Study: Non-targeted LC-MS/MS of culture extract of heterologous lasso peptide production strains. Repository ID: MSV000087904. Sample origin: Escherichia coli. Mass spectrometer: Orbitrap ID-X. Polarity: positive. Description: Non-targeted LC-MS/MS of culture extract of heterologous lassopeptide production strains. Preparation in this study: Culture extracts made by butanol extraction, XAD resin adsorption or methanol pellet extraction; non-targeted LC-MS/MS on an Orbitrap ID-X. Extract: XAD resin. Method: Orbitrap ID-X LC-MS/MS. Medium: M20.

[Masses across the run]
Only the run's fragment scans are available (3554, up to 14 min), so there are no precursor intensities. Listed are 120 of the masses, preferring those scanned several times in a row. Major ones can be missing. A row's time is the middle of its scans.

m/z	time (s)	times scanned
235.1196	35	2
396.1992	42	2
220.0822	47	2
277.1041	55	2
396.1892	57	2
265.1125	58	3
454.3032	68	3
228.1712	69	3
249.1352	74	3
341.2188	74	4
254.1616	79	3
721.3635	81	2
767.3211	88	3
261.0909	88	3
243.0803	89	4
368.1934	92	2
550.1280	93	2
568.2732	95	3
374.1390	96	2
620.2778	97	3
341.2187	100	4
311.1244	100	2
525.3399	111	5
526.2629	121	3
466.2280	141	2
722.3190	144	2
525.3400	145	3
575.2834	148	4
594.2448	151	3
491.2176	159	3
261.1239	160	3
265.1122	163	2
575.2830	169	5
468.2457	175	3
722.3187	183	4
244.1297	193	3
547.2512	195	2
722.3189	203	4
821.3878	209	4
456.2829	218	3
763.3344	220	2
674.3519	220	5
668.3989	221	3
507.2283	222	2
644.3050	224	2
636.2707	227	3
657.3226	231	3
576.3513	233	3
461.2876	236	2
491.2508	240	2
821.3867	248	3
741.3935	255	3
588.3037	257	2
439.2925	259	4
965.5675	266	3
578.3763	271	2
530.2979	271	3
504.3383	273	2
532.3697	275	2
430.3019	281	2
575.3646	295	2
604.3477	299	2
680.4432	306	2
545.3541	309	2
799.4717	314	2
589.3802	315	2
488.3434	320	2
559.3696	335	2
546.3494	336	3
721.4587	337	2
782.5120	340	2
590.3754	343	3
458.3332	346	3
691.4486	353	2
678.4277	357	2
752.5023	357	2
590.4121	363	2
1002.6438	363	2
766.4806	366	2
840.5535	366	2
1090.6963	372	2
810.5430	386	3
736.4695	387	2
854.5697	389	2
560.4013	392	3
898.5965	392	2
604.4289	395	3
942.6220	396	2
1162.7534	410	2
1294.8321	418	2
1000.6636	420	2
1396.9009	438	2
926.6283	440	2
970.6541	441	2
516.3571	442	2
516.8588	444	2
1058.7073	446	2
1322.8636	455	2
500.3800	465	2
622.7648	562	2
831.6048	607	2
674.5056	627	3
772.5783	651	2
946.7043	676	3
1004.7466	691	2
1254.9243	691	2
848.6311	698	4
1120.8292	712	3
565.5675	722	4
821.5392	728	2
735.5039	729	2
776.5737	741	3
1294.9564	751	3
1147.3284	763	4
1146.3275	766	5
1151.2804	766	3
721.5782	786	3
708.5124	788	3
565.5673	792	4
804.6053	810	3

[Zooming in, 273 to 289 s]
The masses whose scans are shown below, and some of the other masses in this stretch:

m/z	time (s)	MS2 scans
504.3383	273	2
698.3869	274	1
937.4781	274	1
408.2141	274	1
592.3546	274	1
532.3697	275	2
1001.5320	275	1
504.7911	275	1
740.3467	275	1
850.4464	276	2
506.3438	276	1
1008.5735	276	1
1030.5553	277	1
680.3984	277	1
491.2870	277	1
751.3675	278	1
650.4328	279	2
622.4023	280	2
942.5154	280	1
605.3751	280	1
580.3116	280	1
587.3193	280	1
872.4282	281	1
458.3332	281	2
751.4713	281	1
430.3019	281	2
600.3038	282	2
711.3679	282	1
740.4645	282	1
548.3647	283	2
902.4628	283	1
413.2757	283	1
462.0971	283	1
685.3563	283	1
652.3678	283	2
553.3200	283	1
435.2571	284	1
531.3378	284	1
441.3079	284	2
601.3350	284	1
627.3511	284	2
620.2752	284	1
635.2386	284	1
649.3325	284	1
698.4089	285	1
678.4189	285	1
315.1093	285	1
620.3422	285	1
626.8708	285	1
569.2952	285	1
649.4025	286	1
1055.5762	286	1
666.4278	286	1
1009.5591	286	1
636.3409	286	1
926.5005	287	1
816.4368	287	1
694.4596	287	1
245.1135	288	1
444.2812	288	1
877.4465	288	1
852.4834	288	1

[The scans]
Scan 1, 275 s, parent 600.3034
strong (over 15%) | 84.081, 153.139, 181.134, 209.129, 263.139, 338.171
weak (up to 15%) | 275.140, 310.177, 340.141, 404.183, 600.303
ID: Likely formula C30H41N5O8 ([M+H]+, ion C30H42N5O8+). Estimated probability 0.84.
Assigned peaks: 600.303 C30H42N5O8+ precursor; 338.171 C16H24N3O5+; 275.140 C15H19N2O3+; 263.139 C14H19N2O3+; 209.129 C11H17N2O2+; 181.134 C10H17N2O+; 153.139 C9H17N2+; 84.081 C5H10N+

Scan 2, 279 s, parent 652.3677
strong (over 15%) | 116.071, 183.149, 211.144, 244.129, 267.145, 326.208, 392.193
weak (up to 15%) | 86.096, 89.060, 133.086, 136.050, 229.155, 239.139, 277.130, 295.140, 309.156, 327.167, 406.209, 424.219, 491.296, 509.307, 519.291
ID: Likely formula C30H49N7O9 ([M+H]+, ion C30H50N7O9+). Estimated probability 0.84.
Assigned peaks: 509.307 C24H41N6O6+ (C6H9NO3 lost); 424.219 C19H30N5O6+; 392.193 C18H26N5O5+; 327.167 C14H23N4O5+; 326.208 C16H28N3O4+; 309.156 C14H21N4O4+; 295.140 C13H19N4O4+; 277.130 C13H17N4O3+; 267.145 C12H19N4O3+; 244.129 C10H18N3O4+; 239.139 C12H19N2O3+; 229.155 C11H21N2O3+; 211.144 C11H19N2O2+; 183.149 C10H19N2O+; 136.050 C6H6N3O+; 116.071 C5H10NO2+; 89.060 C4H9O2+; 86.096 C5H12N+

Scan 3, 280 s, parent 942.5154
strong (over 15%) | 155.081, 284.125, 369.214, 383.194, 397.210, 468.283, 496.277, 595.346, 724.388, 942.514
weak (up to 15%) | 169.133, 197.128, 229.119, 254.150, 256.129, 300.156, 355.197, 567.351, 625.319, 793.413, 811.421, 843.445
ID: Likely formula C42H71N9O15 ([M+H]+, ion C42H72N9O15+). Estimated probability 0.79.
Assigned peaks: 942.514 C42H72N9O15+ precursor; 843.445 C37H63N8O14+ (C5H9NO lost); 256.129 C11H18N3O4+; 254.150 C12H20N3O3+; 197.128 C10H17N2O2+; 169.133 C9H17N2O+; 155.081 C7H11N2O2+

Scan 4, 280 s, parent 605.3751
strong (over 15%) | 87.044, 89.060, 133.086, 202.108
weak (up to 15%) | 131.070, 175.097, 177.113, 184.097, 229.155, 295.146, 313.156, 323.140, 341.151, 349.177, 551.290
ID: Tentative composition C27H57O14+. Estimated probability 0.78. Likely class: Organooxygen compounds.
Assigned peaks: 177.113 C8H17O4+; 131.070 C6H11O3+; 89.060 C4H9O2+; 87.044 C4H7O2+

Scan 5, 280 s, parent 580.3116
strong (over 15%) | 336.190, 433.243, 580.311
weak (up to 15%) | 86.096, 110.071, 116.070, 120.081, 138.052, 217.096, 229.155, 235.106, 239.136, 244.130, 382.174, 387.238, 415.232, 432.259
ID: Likely CC(C)C(N)C(=O)NC(C(=O)N1CCCC1C(=O)N1CCCC1C(=O)NC(Cc1ccccc1)C(=O)O)C(C)C or a close isomer (C29H43N5O6, [M+Na]+). Estimated probability 0.76. Likely class: Polypeptides.
Assigned peaks: 580.311 C29H43N5NaO6+ precursor; 433.243 C20H34N4NaO5+ (C9H9NO lost); 382.174 C19H25N3NaO4+ (C10H18N2O2 lost); 336.190 C15H27N3NaO4+; 239.136 C10H20N2NaO3+; 86.096 C5H12N+

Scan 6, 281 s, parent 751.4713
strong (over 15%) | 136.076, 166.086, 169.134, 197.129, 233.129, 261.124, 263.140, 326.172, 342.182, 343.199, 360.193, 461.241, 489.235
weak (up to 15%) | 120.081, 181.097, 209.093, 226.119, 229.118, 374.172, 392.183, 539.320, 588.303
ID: Small ions: 169.134 C9H17N2O+, 166.086 C9H12NO2+, 136.076 C8H10NO+, 120.081 C8H10N+. Possible markers: 136.076 (tyrosine immonium).

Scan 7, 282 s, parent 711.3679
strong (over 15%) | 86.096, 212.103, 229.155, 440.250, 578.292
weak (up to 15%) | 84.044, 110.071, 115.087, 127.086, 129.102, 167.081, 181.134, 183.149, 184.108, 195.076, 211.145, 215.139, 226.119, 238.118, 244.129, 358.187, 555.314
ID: Ranked ion formulas (unconfirmed): C30H55N4O15+, score 0.12. Small ions: 167.081 C8H11N2O2+, 129.102 C6H13N2O+, 127.086 C6H11N2O+, 115.087 C5H11N2O+, 110.071 C5H8N3+, 86.096 C5H12N+, 84.044 C4H6NO+. Possible markers: 86.096 (leucine or isoleucine immonium).

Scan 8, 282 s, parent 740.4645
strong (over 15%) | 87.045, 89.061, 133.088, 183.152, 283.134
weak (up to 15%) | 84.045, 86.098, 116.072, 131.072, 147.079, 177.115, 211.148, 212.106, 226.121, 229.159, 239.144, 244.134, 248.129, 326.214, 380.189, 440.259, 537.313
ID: Tentative composition C32H70NO17+.

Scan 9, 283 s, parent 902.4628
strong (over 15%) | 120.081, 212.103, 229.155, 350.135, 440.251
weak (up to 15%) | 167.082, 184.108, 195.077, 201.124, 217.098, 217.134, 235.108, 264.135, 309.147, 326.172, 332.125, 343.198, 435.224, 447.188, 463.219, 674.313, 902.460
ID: [M+H]+ of C42H63N9O13; a weak lead is CCC(C)C(NC(=O)C1CCCN1C(=O)C(CC(N)=O)NC(=O)C1CCCN1C(=O)C(NC(=O)C(CC(=O)O)NC(=O)C(CO)NC(=O)C(N)Cc1ccccc1)C(C)CC)C(=O)O or something close to it. Estimated probability 0.50. Likely class: Peptidomimetics.
Assigned peaks: 902.460 C42H64N9O13+ precursor; 229.155 C11H21N2O3+; 212.103 C9H14N3O3+; 201.124 C9H17N2O3+; 195.077 C9H11N2O3+; 184.108 C8H14N3O2+; 167.082 C8H11N2O2+; 120.081 C8H10N+
Candidates for C42H63N9O13 [M+H]+, with the chance of each: 0.28 CCC(C)C(NC(=O)C1CCCN1C(=O)C(CC(N)=O)NC(=O)C1CCCN1C(=O)C(NC(=O)C(CC(=O)O)NC(=O)C(CO)NC(=O)C(N)Cc1ccccc1)C(C)CC)C(=O)O; 0.72 none of these

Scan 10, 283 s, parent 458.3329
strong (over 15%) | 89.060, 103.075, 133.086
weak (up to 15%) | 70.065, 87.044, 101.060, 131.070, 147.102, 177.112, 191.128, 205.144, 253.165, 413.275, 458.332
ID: Likely formula C21H44O9 ([M+NH4]+, ion C21H48NO9+). Estimated probability 0.71. Likely class: Organooxygen compounds.
Assigned peaks: 458.332 C21H48NO9+ precursor; 413.275 C19H41O9+ (C2H7N lost); 191.128 C9H19O4+; 177.112 C8H17O4+; 147.102 C7H15O3+; 103.075 C5H11O2+; 101.060 C5H9O2+; 89.060 C4H9O2+; 87.044 C4H7O2+

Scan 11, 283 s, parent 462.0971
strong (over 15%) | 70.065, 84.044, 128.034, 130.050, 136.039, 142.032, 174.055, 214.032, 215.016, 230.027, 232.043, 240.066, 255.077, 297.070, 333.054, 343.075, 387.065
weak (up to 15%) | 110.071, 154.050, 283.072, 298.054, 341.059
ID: Ranked ion formulas (unconfirmed): C20H20N3O8S+, score 0.75. If right, neutral C20H19N3O8S, [M+H]+. Assuming C20H20N3O8S+: fragments: 387.065 C18H15N2O6S+, 343.075 C17H15N2O4S+, 341.059 C17H13N2O4S+, 333.054 C15H13N2O5S+, 298.054 C16H12NO3S+, 297.070 C16H13N2O2S+, 283.072 C15H11N2O4+, 255.077 C14H11N2O3+, 232.043 C12H10NO2S+, 230.027 C12H8NO2S+, 215.016 C12H7O2S+, 214.032 C12H8NOS+, 174.055 C10H8NO2+, 154.050 C7H8NO3+, 142.032 C6H8NOS+, 136.039 C7H6NO2+, 130.050 C5H8NO3+, 128.034 C5H6NO3+, 110.071 C5H8N3+, 84.044 C4H6NO+, 70.065 C4H8N+. Mass differences fit C2H5NO2 to 387.065, C5H7NO3 to 333.054.

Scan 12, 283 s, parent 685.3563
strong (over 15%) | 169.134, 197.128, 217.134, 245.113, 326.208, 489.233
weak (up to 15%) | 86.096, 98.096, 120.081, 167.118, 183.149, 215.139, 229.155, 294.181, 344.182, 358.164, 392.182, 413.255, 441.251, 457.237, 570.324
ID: Likely formula C34H48N6O9 ([M+H]+, ion C34H49N6O9+). This scan alone may not settle the call. Estimated probability 0.89.
Assigned peaks: 489.233 C24H33N4O7+ (C10H16N2O2 lost); 441.251 C24H33N4O4+; 413.255 C23H33N4O3+; 344.182 C15H26N3O6+; 326.208 C16H28N3O4+; 294.181 C15H24N3O3+; 245.113 C10H17N2O5+; 229.155 C11H21N2O3+; 217.134 C13H17N2O+; 197.128 C10H17N2O2+; 169.134 C9H17N2O+; 98.096 C6H12N+; 86.096 C5H12N+

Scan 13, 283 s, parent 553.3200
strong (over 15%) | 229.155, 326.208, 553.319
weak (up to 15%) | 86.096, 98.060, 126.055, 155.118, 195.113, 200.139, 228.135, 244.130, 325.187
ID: Likely formula C24H50O12 ([M+Na]+, ion C24H50NaO12+). Estimated probability 0.81. Likely class: Organooxygen compounds. Another ion of the same compound would help confirm this.

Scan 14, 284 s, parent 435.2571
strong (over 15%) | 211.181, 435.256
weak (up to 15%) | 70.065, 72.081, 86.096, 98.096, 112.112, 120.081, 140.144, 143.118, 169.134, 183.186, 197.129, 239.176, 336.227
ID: Ranked ion formulas (unconfirmed): C17H35N6O7+, score 0.42. Small ions: 169.134 C9H17N2O+, 120.081 C8H10N+, 112.112 C7H14N+, 98.096 C6H12N+, 86.096 C5H12N+, 72.081 C4H10N+, 70.065 C4H8N+. Possible markers: 70.065 (proline immonium).

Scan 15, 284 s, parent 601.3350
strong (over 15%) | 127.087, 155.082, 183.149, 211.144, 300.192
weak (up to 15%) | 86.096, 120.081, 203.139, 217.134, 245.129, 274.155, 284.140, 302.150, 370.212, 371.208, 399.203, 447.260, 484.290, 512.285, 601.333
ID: Likely formula C30H44N6O7 ([M+H]+, ion C30H45N6O7+). Estimated probability 0.91. Likely class: Polypeptides. This scan alone may not settle the call.
Assigned peaks: 601.333 C30H45N6O7+ precursor; 512.285 C27H38N5O5+ (C3H7NO2 lost); 484.290 C26H38N5O4+ (C4H7NO3 lost); 447.260 C23H35N4O5+ (C7H10N2O2 lost); 399.203 C21H27N4O4+; 302.150 C16H20N3O3+; 300.192 C14H26N3O4+; 284.140 C16H18N3O2+; 245.129 C14H17N2O2+; 217.134 C13H17N2O+; 211.144 C11H19N2O2+; 203.139 C9H19N2O3+; 183.149 C10H19N2O+; 155.082 C7H11N2O2+; 127.087 C6H11N2O+; 120.081 C8H10N+; 86.096 C5H12N+
Candidates for C30H44N6O7 [M+H]+, with the chance of each: 0.07 CC(C)CC(NC(=O)C1CCCN1C(=O)C(Cc1ccccc1)NC(=O)C1CCCN1C(=O)CN)C(=O)NC(C)C(=O)O (in silico); 0.03 CCC(C)C(NC(=O)C1CCCN1C(=O)C(Cc1ccccc1)NC(=O)C1CCCN1C(=O)CN)C(=O)NC(C)C(=O)O (in silico); 0.90 none of these

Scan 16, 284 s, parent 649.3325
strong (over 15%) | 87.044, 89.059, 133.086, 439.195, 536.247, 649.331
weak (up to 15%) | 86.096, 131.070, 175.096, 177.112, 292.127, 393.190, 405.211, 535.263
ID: [M+Na]+ of C32H46N6O7; a weak lead is Isoleucine, L-prolyl-phenylalanyl-prolylglycyl-prolyl-, CCC(C)C(NC(=O)C1CCCN1C(=O)CNC(=O)C1CCCN1C(=O)C(Cc1ccccc1)NC(=O)C1CCCN1)C(=O)O or something close to it. Estimated probability 0.59. Likely class: Polypeptides. This scan alone may not settle the call.
Assigned peaks: 649.331 C32H46N6NaO7+ precursor; 536.247 C26H35N5NaO6+ (C6H11NO lost); 292.127 C12H19N3NaO4+; 131.070 C6H11O3+; 87.044 C4H7O2+

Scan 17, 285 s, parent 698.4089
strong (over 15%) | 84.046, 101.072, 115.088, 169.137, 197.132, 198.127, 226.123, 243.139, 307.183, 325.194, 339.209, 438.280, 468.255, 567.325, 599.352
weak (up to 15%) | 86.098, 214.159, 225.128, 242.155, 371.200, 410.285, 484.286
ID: Likely formula C32H55N7O10 ([M+H]+, ion C32H56N7O10+). This scan alone may not settle the call. Estimated probability 0.77.
Assigned peaks: 567.325 C27H45N5O8+•; 468.255 C19H38N3O10+; 438.280 C19H40N3O8+; 371.200 C26H27O2+; 243.139 C16H19O2+; 242.155 C16H20NO+; 226.123 C15H16NO+; 225.128 C16H17O+; 214.159 C15H20N+; 198.127 C14H16N+; 197.132 C15H17+

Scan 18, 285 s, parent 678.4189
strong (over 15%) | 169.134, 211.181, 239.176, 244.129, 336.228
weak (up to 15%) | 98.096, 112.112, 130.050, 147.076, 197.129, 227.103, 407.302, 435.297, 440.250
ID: Tentative composition C33H56N7O8+. Estimated probability 0.56.
Assigned peaks: 440.250 C20H34N5O6+; 336.228 C18H30N3O3+; 244.129 C10H18N3O4+; 239.176 C13H23N2O2+; 211.181 C12H23N2O+; 197.129 C10H17N2O2+; 169.134 C9H17N2O+; 147.076 C5H11N2O3+; 112.112 C7H14N+

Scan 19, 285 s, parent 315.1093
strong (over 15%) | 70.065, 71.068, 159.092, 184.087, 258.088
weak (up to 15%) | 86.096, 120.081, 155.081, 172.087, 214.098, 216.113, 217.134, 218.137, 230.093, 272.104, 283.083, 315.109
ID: Likely formula C15H14N4O4 ([M+H]+, ion C15H15N4O4+). This scan alone may not settle the call. Estimated probability 0.89.
Assigned peaks: 315.109 C15H15N4O4+ precursor; 283.083 C14H11N4O3+ (CH4O lost); 258.088 C13H12N3O3+ (C2H3NO lost); 216.113 C12H14N3O+ (C3HNO3 lost); 214.098 C12H12N3O+ (C3H3NO3 lost); 184.087 C11H10N3+ (C4H5NO4 lost); 159.092 C10H11N2+ (C5H4N2O4 lost); 70.065 C4H8N+

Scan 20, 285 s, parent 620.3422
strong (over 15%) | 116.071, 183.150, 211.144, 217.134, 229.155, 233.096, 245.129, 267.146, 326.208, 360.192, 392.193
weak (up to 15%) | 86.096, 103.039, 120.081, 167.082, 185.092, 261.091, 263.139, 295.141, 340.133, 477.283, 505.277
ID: Tentative composition C29H46N7O8+. Another ion of the same compound would help confirm this. Estimated probability 0.58.
Assigned peaks: 505.277 C24H37N6O6+ (C5H9NO2 lost); 477.283 C23H37N6O5+ (C6H9NO3 lost); 392.193 C18H26N5O5+; 360.192 C19H26N3O4+; 340.133 C23H18NO2+; 295.141 C13H19N4O4+; 267.146 C12H19N4O3+; 263.139 C14H19N2O3+; 261.091 C18H13O2+; 245.129 C14H17N2O2+; 233.096 C17H13O+; 229.155 C11H21N2O3+; 217.134 C13H17N2O+; 211.144 C11H19N2O2+; 185.092 C8H13N2O3+; 183.150 C10H19N2O+; 167.082 C8H11N2O2+; 120.081 C8H10N+; 116.071 C5H10NO2+; 103.039 C4H7O3+; 86.096 C5H12N+

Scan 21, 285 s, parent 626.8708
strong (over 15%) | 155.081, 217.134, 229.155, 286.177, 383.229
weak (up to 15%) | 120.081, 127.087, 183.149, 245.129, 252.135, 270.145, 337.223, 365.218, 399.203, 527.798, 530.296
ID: Small ions: 155.081 C7H11N2O2+, 127.087 C6H11N2O+.

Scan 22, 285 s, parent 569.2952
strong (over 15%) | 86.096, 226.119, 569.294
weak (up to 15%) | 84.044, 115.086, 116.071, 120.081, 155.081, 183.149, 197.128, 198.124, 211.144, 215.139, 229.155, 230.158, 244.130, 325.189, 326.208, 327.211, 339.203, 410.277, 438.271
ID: Comes out with scan 13, and together they fit one molecule, C24H50O12, as [M+Na]+ there and [M+K]+ here. From this scan alone: Small ions: 120.081 C8H10N+, 116.071 C5H10NO2+, 115.086 C5H11N2O+, 86.096 C5H12N+, 84.044 C4H6NO+. Possible markers: 86.096 (leucine or isoleucine immonium).

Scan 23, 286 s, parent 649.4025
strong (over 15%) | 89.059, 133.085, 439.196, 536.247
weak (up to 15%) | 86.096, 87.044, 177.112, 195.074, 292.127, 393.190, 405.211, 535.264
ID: Tentative composition C29H61O15+.

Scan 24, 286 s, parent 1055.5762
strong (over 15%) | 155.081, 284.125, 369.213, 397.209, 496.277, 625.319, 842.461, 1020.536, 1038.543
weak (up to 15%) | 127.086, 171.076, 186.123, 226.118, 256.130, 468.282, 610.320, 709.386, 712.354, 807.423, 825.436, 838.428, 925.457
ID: Mass differences fit H2O + NH3 to 1020.536. Small ions: 171.076 C7H11N2O3+, 127.086 C6H11N2O+.

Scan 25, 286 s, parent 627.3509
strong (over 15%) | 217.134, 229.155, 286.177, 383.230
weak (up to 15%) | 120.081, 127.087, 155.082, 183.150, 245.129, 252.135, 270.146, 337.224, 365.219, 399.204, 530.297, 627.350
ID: Comes out with scan 16, and the two masses fit one molecule, C32H46N6O7, as [M+Na]+ there and [M+H]+ here. Likely Isoleucine, L-prolyl-phenylalanyl-prolylglycyl-prolyl-, CCC(C)C(NC(=O)C1CCCN1C(=O)CNC(=O)C1CCCN1C(=O)C(Cc1ccccc1)NC(=O)C1CCCN1)C(=O)O or a close isomer (C32H46N6O7, [M+H]+). Estimated probability 0.72. Likely class: Polypeptides.
Assigned peaks: 627.350 C32H47N6O7+ precursor; 530.297 C27H40N5O6+ (C5H7NO lost); 383.230 C18H31N4O5+; 337.224 C17H29N4O3+; 286.177 C13H24N3O4+; 270.146 C12H20N3O4+; 245.129 C14H17N2O2+; 229.155 C11H21N2O3+; 217.134 C13H17N2O+; 155.082 C7H11N2O2+; 127.087 C6H11N2O+

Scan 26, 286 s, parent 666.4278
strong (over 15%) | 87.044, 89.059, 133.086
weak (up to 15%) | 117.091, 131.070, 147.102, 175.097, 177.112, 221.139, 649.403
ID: Likely formula C29H60O15 ([M+NH4]+, ion C29H64NO15+). Estimated probability 0.83. Likely class: Organooxygen compounds.
Assigned peaks: 177.112 C8H17O4+; 131.070 C6H11O3+; 89.059 C4H9O2+; 87.044 C4H7O2+
Candidates for C29H60O15 [M+NH4]+, with the chance of each: 0.16 COCCOCCOCCOCCOCCOCCOCCOCCOCCOCCOCCOCCOCCOCCO; 0.06 OCCOCCOCCOCCOCCOCCOCCCOCCOCCOCCOCCOCCOCCOCCO (in silico); 0.78 none of these

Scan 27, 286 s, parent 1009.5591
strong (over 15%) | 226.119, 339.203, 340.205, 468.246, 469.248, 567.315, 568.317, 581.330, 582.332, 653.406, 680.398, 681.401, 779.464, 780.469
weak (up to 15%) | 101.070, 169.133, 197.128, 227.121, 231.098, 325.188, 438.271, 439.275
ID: Small ions: 169.133 C9H17N2O+, 101.070 C4H9N2O+.

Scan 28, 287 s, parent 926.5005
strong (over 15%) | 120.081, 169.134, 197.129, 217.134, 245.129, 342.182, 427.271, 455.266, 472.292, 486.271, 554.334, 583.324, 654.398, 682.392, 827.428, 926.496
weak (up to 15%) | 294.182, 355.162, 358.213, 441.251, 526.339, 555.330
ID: [M+H]+ of C45H67N9O12; a weak lead is CCC(C)C(NC(=O)C(Cc1ccccc1)NC(=O)C1CCCN1C(=O)C1CCCN1C(=O)C(N)C(C)C)C(=O)NC(CCC(N)=O)C(=O)N1CCCC1C(=O)NC(CCC(=O)O)C(=O)O or something close to it. Estimated probability 0.50.
Assigned peaks: 926.496 C45H68N9O12+ precursor; 827.428 C40H59N8O11+ (C5H9NO lost); 427.271 C24H35N4O3+; 358.213 C20H28N3O3+; 342.182 C19H24N3O3+; 294.182 C15H24N3O3+; 245.129 C14H17N2O2+; 217.134 C13H17N2O+; 197.129 C10H17N2O2+; 169.134 C9H17N2O+; 120.081 C8H10N+

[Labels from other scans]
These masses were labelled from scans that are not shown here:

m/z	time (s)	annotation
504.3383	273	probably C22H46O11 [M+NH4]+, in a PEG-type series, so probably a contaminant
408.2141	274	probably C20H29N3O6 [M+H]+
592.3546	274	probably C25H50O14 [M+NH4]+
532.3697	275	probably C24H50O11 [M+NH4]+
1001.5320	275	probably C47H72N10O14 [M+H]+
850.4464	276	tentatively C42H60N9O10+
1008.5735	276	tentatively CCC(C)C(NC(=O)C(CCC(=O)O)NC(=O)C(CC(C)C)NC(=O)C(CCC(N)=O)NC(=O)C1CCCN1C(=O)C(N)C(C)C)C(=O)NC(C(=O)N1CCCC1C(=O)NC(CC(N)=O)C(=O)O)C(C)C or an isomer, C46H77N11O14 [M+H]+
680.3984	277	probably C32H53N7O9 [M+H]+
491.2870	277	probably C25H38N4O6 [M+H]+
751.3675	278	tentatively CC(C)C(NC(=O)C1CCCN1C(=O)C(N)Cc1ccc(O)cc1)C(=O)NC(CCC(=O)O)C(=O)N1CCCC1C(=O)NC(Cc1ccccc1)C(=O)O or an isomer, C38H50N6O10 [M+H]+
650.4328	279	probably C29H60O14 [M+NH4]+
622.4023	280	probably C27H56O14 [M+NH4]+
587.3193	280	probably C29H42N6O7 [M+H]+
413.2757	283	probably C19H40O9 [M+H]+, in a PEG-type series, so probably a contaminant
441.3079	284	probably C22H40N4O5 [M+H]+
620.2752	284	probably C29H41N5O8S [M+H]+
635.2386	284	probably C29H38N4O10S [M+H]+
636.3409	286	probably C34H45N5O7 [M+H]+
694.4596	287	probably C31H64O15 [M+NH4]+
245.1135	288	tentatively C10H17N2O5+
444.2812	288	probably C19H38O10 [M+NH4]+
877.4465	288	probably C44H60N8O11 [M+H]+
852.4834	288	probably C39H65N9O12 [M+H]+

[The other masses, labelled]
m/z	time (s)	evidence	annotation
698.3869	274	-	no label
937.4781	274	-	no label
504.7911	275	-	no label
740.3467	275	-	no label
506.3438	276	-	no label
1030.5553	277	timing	probably [M+Na]+ of the molecule that gives 1008.5735 (C46H77N11O14)
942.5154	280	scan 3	probably C42H71N9O15 [M+H]+
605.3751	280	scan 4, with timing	probably [M+H]+ of the molecule that gives 622.4023 (C27H56O14)
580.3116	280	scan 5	likely CC(C)C(N)C(=O)NC(C(=O)N1CCCC1C(=O)N1CCCC1C(=O)NC(Cc1ccccc1)C(=O)O)C(C)C or an isomer, C29H43N5O6 [M+Na]+
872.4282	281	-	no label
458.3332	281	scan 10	probably C21H44O9 [M+NH4]+
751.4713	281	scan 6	no label
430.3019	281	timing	probably [M+NH4]+ of the molecule that gives 413.2757 (C19H40O9), in a PEG-type series, so probably a contaminant
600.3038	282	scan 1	probably C30H41N5O8 [M+H]+
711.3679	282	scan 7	no label
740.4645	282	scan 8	tentatively C32H70NO17+
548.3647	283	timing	probably [M+NH4]+ of the molecule that gives 553.3200 (C24H50O12)
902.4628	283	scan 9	tentatively CCC(C)C(NC(=O)C1CCCN1C(=O)C(CC(N)=O)NC(=O)C1CCCN1C(=O)C(NC(=O)C(CC(=O)O)NC(=O)C(CO)NC(=O)C(N)Cc1ccccc1)C(C)CC)C(=O)O or an isomer, C42H63N9O13 [M+H]+
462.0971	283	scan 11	no label
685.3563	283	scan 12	probably C34H48N6O9 [M+H]+
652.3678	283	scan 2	probably C30H49N7O9 [M+H]+
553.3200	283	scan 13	probably C24H50O12 [M+Na]+
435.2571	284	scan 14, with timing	probably [M+Na]+ of the molecule that gives 413.2757 (C19H40O9), in a PEG-type series, so probably a contaminant
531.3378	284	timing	probably [M+H]+ of the molecule that gives 553.3200 (C24H50O12)
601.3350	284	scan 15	probably C30H44N6O7 [M+H]+
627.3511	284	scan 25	likely Isoleucine, L-prolyl-phenylalanyl-prolylglycyl-prolyl- or an isomer, C32H46N6O7 [M+H]+
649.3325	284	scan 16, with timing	probably [M+Na]+ of the molecule that gives 627.3511 (C32H46N6O7)
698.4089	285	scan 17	probably C32H55N7O10 [M+H]+
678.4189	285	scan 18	tentatively C33H56N7O8+
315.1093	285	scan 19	probably C15H14N4O4 [M+H]+
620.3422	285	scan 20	tentatively C29H46N7O8+
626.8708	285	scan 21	no label
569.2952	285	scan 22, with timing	probably [M+K]+ of the molecule that gives 553.3200 (C24H50O12)
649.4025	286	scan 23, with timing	probably [M+H]+ of the molecule that gives 666.4278 (C29H60O15)
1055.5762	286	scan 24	no label
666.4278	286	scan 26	probably C29H60O15 [M+NH4]+
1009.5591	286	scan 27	no label
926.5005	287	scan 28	tentatively CCC(C)C(NC(=O)C(Cc1ccccc1)NC(=O)C1CCCN1C(=O)C1CCCN1C(=O)C(N)C(C)C)C(=O)NC(CCC(N)=O)C(=O)N1CCCC1C(=O)NC(CCC(=O)O)C(=O)O or an isomer, C45H67N9O12 [M+H]+
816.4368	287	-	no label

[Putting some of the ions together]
- At 276 s, 2 masses probably come from one molecule, tentatively CCC(C)C(NC(=O)C(CCC(=O)O)NC(=O)C(CC(C)C)NC(=O)C(CCC(N)=O)NC(=O)C1CCCN1C(=O)C(N)C(C)C)C(=O)NC(C(=O)N1CCCC1C(=O)NC(CC(N)=O)C(=O)O)C(C)C or an isomer (C46H77N11O14): 1008.5735 [M+H]+ and 1030.5553 [M+Na]+.
- At 280 s, 2 masses probably come from one molecule, C27H56O14: 622.4023 [M+NH4]+ and 605.3751 [M+H]+.
- At 283 s, 3 masses probably come from one molecule, C19H40O9, in a PEG-type series, so probably a contaminant: 413.2757 [M+H]+, 435.2571 [M+Na]+ and 430.3019 [M+NH4]+.
- At 283 s, 4 masses probably come from one molecule, C24H50O12: 553.3200 [M+Na]+, 531.3378 [M+H]+, 548.3647 [M+NH4]+ and 569.2952 [M+K]+.
- At 284 s, 2 masses probably come from one molecule, likely Isoleucine, L-prolyl-phenylalanyl-prolylglycyl-prolyl- or an isomer (C32H46N6O7): 627.3511 [M+H]+ and 649.3325 [M+Na]+.
- At 286 s, 2 masses probably come from one molecule, C29H60O15: 666.4278 [M+NH4]+ and 649.4025 [M+H]+.